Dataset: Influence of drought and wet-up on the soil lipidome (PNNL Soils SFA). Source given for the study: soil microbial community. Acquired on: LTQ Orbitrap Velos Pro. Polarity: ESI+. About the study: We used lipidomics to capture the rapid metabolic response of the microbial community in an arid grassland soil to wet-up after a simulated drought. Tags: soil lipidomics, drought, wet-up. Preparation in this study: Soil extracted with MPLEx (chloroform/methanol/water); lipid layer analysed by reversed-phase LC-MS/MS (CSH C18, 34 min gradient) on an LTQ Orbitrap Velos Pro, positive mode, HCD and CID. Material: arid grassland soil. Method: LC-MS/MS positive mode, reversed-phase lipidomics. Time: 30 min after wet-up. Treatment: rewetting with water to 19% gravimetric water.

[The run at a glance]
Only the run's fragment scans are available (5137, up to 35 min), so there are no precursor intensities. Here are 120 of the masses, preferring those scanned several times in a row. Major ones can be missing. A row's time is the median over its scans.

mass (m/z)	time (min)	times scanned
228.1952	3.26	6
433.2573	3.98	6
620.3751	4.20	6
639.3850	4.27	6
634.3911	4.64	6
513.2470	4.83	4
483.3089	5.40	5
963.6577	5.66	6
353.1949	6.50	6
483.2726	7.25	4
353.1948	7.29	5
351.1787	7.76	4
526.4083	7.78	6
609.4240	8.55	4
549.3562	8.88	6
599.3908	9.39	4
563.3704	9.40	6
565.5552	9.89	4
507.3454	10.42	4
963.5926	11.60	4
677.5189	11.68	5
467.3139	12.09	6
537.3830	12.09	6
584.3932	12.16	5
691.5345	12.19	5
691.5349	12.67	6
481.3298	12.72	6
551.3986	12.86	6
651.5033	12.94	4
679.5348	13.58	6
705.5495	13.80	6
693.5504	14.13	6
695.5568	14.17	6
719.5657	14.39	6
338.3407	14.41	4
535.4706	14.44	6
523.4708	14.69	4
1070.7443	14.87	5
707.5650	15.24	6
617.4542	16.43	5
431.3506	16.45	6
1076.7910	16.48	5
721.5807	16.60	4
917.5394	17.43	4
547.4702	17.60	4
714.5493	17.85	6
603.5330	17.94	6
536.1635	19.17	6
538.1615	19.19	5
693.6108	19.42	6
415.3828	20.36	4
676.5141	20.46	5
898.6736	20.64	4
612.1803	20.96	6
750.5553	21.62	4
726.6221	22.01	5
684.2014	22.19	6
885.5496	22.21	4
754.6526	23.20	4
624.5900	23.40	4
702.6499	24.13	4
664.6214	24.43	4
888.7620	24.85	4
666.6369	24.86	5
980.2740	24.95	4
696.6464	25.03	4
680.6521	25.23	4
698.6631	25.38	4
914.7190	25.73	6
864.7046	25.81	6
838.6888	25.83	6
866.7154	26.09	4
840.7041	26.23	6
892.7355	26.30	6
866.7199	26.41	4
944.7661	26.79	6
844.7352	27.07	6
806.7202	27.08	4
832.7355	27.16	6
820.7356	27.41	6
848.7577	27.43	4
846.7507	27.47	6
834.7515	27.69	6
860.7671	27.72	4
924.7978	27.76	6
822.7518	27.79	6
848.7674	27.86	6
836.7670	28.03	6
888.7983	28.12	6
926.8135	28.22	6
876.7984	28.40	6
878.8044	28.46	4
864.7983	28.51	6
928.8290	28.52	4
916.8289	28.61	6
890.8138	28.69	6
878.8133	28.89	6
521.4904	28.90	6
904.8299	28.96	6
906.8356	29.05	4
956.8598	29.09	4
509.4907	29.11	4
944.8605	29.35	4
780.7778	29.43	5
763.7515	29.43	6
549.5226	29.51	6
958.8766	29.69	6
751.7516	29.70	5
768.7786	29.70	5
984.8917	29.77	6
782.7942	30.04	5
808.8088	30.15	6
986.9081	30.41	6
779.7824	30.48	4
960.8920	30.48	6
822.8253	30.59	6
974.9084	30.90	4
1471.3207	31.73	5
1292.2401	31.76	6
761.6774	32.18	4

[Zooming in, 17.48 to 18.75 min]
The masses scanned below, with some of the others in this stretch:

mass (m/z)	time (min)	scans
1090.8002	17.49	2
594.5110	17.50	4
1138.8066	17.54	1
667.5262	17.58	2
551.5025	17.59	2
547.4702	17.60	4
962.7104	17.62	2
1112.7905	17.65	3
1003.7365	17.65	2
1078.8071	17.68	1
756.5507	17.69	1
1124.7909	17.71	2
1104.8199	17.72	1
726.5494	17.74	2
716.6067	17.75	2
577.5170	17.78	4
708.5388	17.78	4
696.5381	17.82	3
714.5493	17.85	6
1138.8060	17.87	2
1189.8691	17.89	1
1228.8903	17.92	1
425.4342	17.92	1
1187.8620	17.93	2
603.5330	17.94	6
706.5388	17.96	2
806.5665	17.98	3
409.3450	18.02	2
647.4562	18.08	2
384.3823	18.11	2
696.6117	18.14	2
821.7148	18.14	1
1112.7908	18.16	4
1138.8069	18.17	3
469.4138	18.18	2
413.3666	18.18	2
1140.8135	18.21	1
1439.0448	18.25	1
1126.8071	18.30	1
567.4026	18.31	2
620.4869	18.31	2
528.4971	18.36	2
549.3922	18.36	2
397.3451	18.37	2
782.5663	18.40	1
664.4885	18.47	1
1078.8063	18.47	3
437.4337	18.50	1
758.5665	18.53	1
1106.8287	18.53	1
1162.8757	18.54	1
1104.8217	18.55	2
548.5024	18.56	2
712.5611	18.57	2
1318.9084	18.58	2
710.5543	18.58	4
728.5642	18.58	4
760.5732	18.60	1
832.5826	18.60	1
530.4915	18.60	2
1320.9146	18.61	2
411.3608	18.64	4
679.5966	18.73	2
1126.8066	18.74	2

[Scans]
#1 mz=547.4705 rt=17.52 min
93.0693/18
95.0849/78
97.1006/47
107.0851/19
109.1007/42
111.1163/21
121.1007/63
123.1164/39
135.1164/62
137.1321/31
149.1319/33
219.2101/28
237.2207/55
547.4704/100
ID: Ion formula C35H63O4+; adduct and structure open.
Peaks: 93.0693 C7H9+; 95.0849 C7H11+; 97.1006 C7H13+; 107.0851 C8H11+; 109.1007 C8H13+; 111.1163 C8H15+; 121.1007 C9H13+; 123.1164 C9H15+; 135.1164 C10H15+; 137.1321 C10H17+; 149.1319 C11H17+; 219.2101 C16H27+; 237.2207 C16H29O+; 547.4704 C35H63O4+ precursor

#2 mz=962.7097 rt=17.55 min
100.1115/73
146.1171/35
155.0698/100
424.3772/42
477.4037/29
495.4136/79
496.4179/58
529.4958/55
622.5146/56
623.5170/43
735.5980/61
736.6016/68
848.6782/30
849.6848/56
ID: Fragments with one fitting formula: 155.0698 C8H11O3+, 146.1171 C7H16NO2+, 100.1115 C6H14N+. No formula scored well. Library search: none.

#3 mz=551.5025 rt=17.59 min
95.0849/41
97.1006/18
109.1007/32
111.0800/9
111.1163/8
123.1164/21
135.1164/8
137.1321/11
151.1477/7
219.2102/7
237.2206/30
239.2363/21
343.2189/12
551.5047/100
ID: Best ion formula, uncertain: C35H67O4+. This scan alone may not settle the call.
Peaks: 95.0849 C7H11+; 97.1006 C7H13+; 109.1007 C8H13+; 111.0800 C7H11O+; 111.1163 C8H15+; 123.1164 C9H15+; 135.1164 C10H15+; 137.1321 C10H17+; 151.1477 C11H19+; 219.2102 C16H27+; 237.2206 C16H29O+; 239.2363 C16H31O+; 551.5047 C35H67O4+ precursor

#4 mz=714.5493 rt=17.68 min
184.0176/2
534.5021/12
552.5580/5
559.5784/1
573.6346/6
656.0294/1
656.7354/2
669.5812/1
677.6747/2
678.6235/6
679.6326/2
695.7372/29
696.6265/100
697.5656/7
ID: Best ion formula, uncertain: C40H76NO9+. This scan alone may not settle the call. Some main peaks are unassigned, so the spectrum may be mixed.

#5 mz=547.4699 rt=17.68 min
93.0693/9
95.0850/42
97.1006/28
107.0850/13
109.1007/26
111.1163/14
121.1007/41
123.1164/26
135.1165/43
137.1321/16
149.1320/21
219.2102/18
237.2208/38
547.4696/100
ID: Likely formula C35H64O5 ([M+H-H2O]+, ion C35H63O4+). Class: Glycerolipids.
Peaks: 93.0693 C7H9+; 95.0850 C7H11+; 97.1006 C7H13+; 107.0850 C8H11+; 109.1007 C8H13+; 111.1163 C8H15+; 121.1007 C9H13+; 123.1164 C9H15+; 135.1165 C10H15+; 137.1321 C10H17+; 149.1320 C11H17+; 219.2102 C16H27+; 237.2208 C16H29O+; 547.4696 C35H63O4+ precursor

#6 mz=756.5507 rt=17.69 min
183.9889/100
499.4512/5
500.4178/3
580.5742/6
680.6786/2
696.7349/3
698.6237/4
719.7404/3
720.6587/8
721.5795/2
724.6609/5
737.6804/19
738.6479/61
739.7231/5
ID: Ion formula C42H79NO8P+; adduct and structure open. This scan alone may not settle the call.

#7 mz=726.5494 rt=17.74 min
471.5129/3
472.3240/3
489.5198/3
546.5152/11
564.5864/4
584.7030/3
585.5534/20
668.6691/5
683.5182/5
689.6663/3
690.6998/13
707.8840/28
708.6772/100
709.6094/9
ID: Best ion formula, uncertain: C41H76NO9+. Another ion of the same compound would help confirm this. Some main peaks are unassigned, so the spectrum may be mixed.

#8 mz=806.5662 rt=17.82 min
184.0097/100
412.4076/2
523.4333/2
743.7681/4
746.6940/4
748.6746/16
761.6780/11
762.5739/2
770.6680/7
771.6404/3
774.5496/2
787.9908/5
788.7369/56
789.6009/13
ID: Best ion formula, uncertain: C46H81NO8P+. This scan alone may not settle the call.

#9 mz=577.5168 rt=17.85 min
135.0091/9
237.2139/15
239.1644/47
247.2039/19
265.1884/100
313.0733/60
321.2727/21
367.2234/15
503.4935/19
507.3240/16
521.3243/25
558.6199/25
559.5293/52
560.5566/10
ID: Best ion formula, uncertain: C37H69O4+. This scan alone may not settle the call.

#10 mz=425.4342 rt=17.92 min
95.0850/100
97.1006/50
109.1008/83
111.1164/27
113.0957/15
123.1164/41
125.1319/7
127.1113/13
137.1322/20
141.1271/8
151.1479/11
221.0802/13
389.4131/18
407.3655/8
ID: Likely formula C28H56O2 ([M+H]+, ion C28H57O2+). Class: Fatty Acyls.
Peaks: 95.0850 C7H11+; 97.1006 C7H13+; 109.1008 C8H13+; 111.1164 C8H15+; 113.0957 C7H13O+; 123.1164 C9H15+; 125.1319 C9H17+; 127.1113 C8H15O+; 137.1322 C10H17+; 141.1271 C9H17O+; 151.1479 C11H19+; 389.4131 C28H53+ loss of 2 H2O

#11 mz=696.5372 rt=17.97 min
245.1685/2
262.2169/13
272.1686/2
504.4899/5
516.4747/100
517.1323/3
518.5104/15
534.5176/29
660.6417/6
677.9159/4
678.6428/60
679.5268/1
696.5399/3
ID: Likely formula C40H73NO8 ([M+H]+, ion C40H74NO8+).
Peaks: 262.2169 C17H28NO+; 516.4747 C34H62NO2+ loss of C6H12O6; 696.5399 C40H74NO8+ precursor

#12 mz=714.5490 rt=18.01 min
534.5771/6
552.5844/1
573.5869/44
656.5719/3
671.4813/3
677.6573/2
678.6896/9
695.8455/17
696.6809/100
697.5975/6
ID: Best ion formula, uncertain: C40H76NO9+. Another ion of the same compound would help confirm this. Some main peaks are unassigned, so the spectrum may be mixed.

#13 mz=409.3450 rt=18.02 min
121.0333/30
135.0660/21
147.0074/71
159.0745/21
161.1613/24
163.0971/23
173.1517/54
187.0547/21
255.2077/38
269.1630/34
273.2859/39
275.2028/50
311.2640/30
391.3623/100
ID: Ion formula C29H45O+; adduct and structure open. This scan alone may not settle the call. Some main peaks are unassigned, so the spectrum may be mixed.

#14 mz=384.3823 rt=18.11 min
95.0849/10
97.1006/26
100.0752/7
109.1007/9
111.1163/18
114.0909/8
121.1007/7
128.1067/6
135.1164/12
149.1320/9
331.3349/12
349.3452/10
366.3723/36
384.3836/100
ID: Ion formula C24H50NO2+; adduct and structure open.
Peaks: 95.0849 C7H11+; 97.1006 C7H13+; 100.0752 C5H10NO+; 109.1007 C8H13+; 111.1163 C8H15+; 114.0909 C6H12NO+; 121.1007 C9H13+; 128.1067 C7H14NO+; 135.1164 C10H15+; 149.1320 C11H17+; 331.3349 C24H43+ loss of 2 H2O + NH3; 349.3452 C24H45O+ loss of H2O + NH3; 366.3723 C24H48NO+ loss of H2O; 384.3836 C24H50NO2+ precursor

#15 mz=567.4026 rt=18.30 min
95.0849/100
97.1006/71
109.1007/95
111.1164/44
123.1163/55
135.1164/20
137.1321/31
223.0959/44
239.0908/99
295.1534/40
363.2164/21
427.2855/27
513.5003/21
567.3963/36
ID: Likely formula C36H54O5 ([M+H]+, ion C36H55O5+).
Peaks: 95.0849 C7H11+; 97.1006 C7H13+; 109.1007 C8H13+; 111.1164 C8H15+; 123.1163 C9H15+; 135.1164 C10H15+; 137.1321 C10H17+; 223.0959 C12H15O4+; 239.0908 C12H15O5+; 295.1534 C16H23O5+; 363.2164 C21H31O5+; 567.3963 C36H55O5+ precursor

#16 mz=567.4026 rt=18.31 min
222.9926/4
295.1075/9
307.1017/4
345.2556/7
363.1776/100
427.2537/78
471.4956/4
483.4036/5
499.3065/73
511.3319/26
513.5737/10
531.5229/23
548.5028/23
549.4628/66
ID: Ion formula C36H55O5+; adduct and structure open. This scan alone may not settle the call. Some main peaks are unassigned, so the spectrum may be mixed.

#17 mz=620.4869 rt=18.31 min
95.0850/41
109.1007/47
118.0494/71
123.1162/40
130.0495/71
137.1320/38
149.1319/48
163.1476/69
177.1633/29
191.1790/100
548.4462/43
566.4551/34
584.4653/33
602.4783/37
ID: Likely formula C37H65NO6 ([M+H]+, ion C37H66NO6+).
Peaks: 95.0850 C7H11+; 109.1007 C8H13+; 118.0494 C4H8NO3+; 123.1162 C9H15+; 130.0495 C5H8NO3+; 137.1320 C10H17+; 149.1319 C11H17+; 163.1476 C12H19+; 177.1633 C13H21+; 191.1790 C14H23+; 548.4462 C37H58NO2+; 566.4551 C37H60NO3+ loss of 3 H2O; 584.4653 C37H62NO4+ loss of 2 H2O; 602.4783 C37H64NO5+ loss of H2O

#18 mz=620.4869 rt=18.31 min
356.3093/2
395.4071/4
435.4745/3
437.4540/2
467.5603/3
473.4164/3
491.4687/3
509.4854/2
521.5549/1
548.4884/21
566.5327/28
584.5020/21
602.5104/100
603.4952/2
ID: Ion formula C37H66NO6+; adduct and structure open. This scan alone may not settle the call. Some main peaks are unassigned, so the spectrum may be mixed.

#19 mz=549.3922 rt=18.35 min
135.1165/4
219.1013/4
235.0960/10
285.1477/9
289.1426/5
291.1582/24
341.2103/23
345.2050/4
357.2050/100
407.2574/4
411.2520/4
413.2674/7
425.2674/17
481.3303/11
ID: Best ion formula, uncertain: C36H53O4+.
Peaks: 135.1165 C10H15+; 235.0960 C13H15O4+; 285.1477 C18H21O3+; 289.1426 C17H21O4+; 291.1582 C17H23O4+; 341.2103 C22H29O3+; 357.2050 C22H29O4+ loss of C14H24; 411.2520 C26H35O4+ loss of C10H18; 413.2674 C26H37O4+ loss of C10H16; 425.2674 C27H37O4+ loss of C9H16; 481.3303 C31H45O4+ loss of C5H8

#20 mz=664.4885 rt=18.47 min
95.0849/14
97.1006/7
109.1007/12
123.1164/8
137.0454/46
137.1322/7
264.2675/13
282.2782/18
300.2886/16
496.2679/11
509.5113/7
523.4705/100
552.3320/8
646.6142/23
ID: Level 3: PE 30:0 | C35H70NO8P | [M+H]+.
Peaks: 95.0849 C7H11+; 97.1006 C7H13+; 109.1007 C8H13+; 123.1164 C9H15+; 137.1322 C10H17+; 264.2675 C18H34N+; 282.2782 C18H36NO+; 300.2886 C18H38NO2+; 523.4705 C33H63O4+ loss of C2H8NO4P

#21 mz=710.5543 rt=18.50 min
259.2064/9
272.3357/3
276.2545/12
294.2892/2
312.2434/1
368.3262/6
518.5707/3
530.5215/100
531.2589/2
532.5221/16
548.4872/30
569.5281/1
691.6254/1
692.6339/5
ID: Best ion formula, uncertain: C41H76NO8+. This scan alone may not settle the call. Some main peaks are unassigned, so the spectrum may be mixed.

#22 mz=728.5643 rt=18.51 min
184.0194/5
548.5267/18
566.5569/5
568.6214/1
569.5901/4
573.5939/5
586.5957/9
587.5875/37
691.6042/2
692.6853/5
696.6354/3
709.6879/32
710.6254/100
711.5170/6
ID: Best ion formula, uncertain: C41H78NO9+. This scan alone may not settle the call. Some main peaks are unassigned, so the spectrum may be mixed.

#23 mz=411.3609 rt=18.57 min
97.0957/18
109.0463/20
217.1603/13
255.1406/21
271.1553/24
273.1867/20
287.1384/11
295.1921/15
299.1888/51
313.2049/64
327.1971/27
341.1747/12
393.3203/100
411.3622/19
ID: Ion formula C29H47O+; adduct and structure open. This scan alone may not settle the call. Some main peaks are unassigned, so the spectrum may be mixed.

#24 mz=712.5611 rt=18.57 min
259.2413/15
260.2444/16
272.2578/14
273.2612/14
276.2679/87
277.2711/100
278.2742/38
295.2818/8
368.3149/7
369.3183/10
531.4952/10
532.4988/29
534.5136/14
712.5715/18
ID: Ion formula C41H76NO8+; adduct and structure open. What was isolated is the M+2 isotope of that ion.

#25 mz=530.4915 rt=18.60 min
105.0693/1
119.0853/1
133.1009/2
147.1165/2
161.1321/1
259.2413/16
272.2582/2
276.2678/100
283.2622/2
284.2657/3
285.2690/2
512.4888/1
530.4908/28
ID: Best ion formula, uncertain: C35H64NO2+.
Peaks: 259.2413 C19H31+; 276.2678 C19H34N+; 530.4908 C35H64NO2+ precursor

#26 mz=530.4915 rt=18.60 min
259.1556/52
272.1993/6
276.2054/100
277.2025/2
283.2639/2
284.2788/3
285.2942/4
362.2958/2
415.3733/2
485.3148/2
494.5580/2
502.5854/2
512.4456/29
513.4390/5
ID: Best ion formula, uncertain: C35H64NO2+. This scan alone may not settle the call. Some main peaks are unassigned, so the spectrum may be mixed.

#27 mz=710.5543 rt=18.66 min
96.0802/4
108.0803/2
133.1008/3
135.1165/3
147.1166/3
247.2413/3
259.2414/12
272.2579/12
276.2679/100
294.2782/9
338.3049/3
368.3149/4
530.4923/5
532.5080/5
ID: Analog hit: HexCer 34:3;O2 | [M+H]+ | delta +14.0157 | +CH2. That gives C41H75NO8 ([M+H]+). Likely change: one more CH2 (methylated form or homolog). The formula is firmer than the structure.
Peaks: 108.0803 C7H10N+; 133.1008 C10H13+; 135.1165 C10H15+; 147.1166 C11H15+; 247.2413 C18H31+; 259.2414 C19H31+; 272.2579 C16H34NO2+; 276.2679 C19H34N+; 294.2782 C19H36NO+; 338.3049 C21H40NO2+; 368.3149 C22H42NO3+; 530.4923 C35H64NO2+ loss of C6H12O6; 532.5080 C35H66NO2+ loss of C6H10O6

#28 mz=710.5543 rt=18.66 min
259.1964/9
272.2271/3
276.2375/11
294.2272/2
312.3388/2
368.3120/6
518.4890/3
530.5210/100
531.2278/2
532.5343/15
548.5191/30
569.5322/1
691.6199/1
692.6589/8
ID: Best ion formula, uncertain: C41H76NO8+. This scan alone may not settle the call. Some main peaks are unassigned, so the spectrum may be mixed.

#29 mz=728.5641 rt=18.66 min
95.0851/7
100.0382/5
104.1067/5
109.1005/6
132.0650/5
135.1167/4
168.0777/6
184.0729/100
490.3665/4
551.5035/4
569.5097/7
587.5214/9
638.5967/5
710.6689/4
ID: Fragments with one fitting formula: 109.1005 C8H13+, 104.1067 C5H14NO+, 100.0382 C4H6NO2+, 95.0851 C7H11+. No formula scored well. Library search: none.

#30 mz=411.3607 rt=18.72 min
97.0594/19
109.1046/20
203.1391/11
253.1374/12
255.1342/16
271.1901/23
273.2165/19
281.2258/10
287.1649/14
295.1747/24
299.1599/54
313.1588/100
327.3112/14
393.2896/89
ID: Ion formula C29H47O+; adduct and structure open. This scan alone may not settle the call. Some main peaks are unassigned, so the spectrum may be mixed.

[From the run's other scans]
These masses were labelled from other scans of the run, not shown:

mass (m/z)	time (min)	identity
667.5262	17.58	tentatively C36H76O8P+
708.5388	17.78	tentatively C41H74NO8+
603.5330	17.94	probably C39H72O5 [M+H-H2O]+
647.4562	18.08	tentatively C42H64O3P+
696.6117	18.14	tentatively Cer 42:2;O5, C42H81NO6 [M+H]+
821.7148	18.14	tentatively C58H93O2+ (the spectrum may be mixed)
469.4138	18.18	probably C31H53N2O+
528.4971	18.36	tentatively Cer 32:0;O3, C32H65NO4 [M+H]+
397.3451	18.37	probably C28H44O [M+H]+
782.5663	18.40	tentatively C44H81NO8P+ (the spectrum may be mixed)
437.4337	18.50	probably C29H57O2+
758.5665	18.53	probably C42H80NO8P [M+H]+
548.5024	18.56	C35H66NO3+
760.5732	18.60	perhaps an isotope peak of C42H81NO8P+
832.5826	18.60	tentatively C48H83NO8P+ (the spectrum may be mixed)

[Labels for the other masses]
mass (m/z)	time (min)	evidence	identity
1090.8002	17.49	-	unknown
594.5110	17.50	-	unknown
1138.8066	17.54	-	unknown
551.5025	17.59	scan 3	tentatively C35H67O4+
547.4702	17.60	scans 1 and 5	probably C35H64O5 [M+H-H2O]+
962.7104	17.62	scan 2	unknown
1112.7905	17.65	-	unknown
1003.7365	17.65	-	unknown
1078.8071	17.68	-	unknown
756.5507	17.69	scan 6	probably C42H79NO8P+
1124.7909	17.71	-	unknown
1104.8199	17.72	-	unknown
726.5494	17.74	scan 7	tentatively C41H76NO9+ (the spectrum may be mixed)
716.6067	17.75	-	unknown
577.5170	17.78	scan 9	tentatively C37H69O4+
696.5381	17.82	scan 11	probably C40H73NO8 [M+H]+
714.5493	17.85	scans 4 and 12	tentatively C40H76NO9+ (the spectrum may be mixed)
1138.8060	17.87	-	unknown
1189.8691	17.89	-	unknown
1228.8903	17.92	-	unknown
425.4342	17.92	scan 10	probably C28H56O2 [M+H]+
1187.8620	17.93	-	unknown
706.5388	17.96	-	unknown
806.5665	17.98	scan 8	tentatively C46H81NO8P+
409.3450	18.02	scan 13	probably C29H45O+ (the spectrum may be mixed)
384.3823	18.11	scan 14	C24H50NO2+
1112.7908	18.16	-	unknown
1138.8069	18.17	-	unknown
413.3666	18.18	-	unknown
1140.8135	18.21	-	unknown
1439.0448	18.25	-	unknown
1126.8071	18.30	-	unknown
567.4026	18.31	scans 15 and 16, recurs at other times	probably C36H54O5 [M+H]+ (perhaps background, or a peak's tail)
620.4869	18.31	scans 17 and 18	probably C37H65NO6 [M+H]+
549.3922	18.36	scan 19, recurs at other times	tentatively C36H53O4+ (perhaps background, or a peak's tail)
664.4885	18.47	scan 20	PE 30:0, C35H70NO8P [M+H]+
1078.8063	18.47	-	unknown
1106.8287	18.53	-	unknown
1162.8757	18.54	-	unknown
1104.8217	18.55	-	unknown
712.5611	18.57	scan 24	perhaps an isotope peak of C41H76NO8+
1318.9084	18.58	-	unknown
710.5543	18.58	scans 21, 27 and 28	probably C41H75NO8 [M+H]+
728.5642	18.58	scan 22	tentatively C41H78NO9+ (the spectrum may be mixed)
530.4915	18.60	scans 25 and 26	tentatively C35H64NO2+
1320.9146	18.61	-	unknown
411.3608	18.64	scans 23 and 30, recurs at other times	probably C29H47O+ (the spectrum may be mixed) (perhaps background, or a peak's tail)
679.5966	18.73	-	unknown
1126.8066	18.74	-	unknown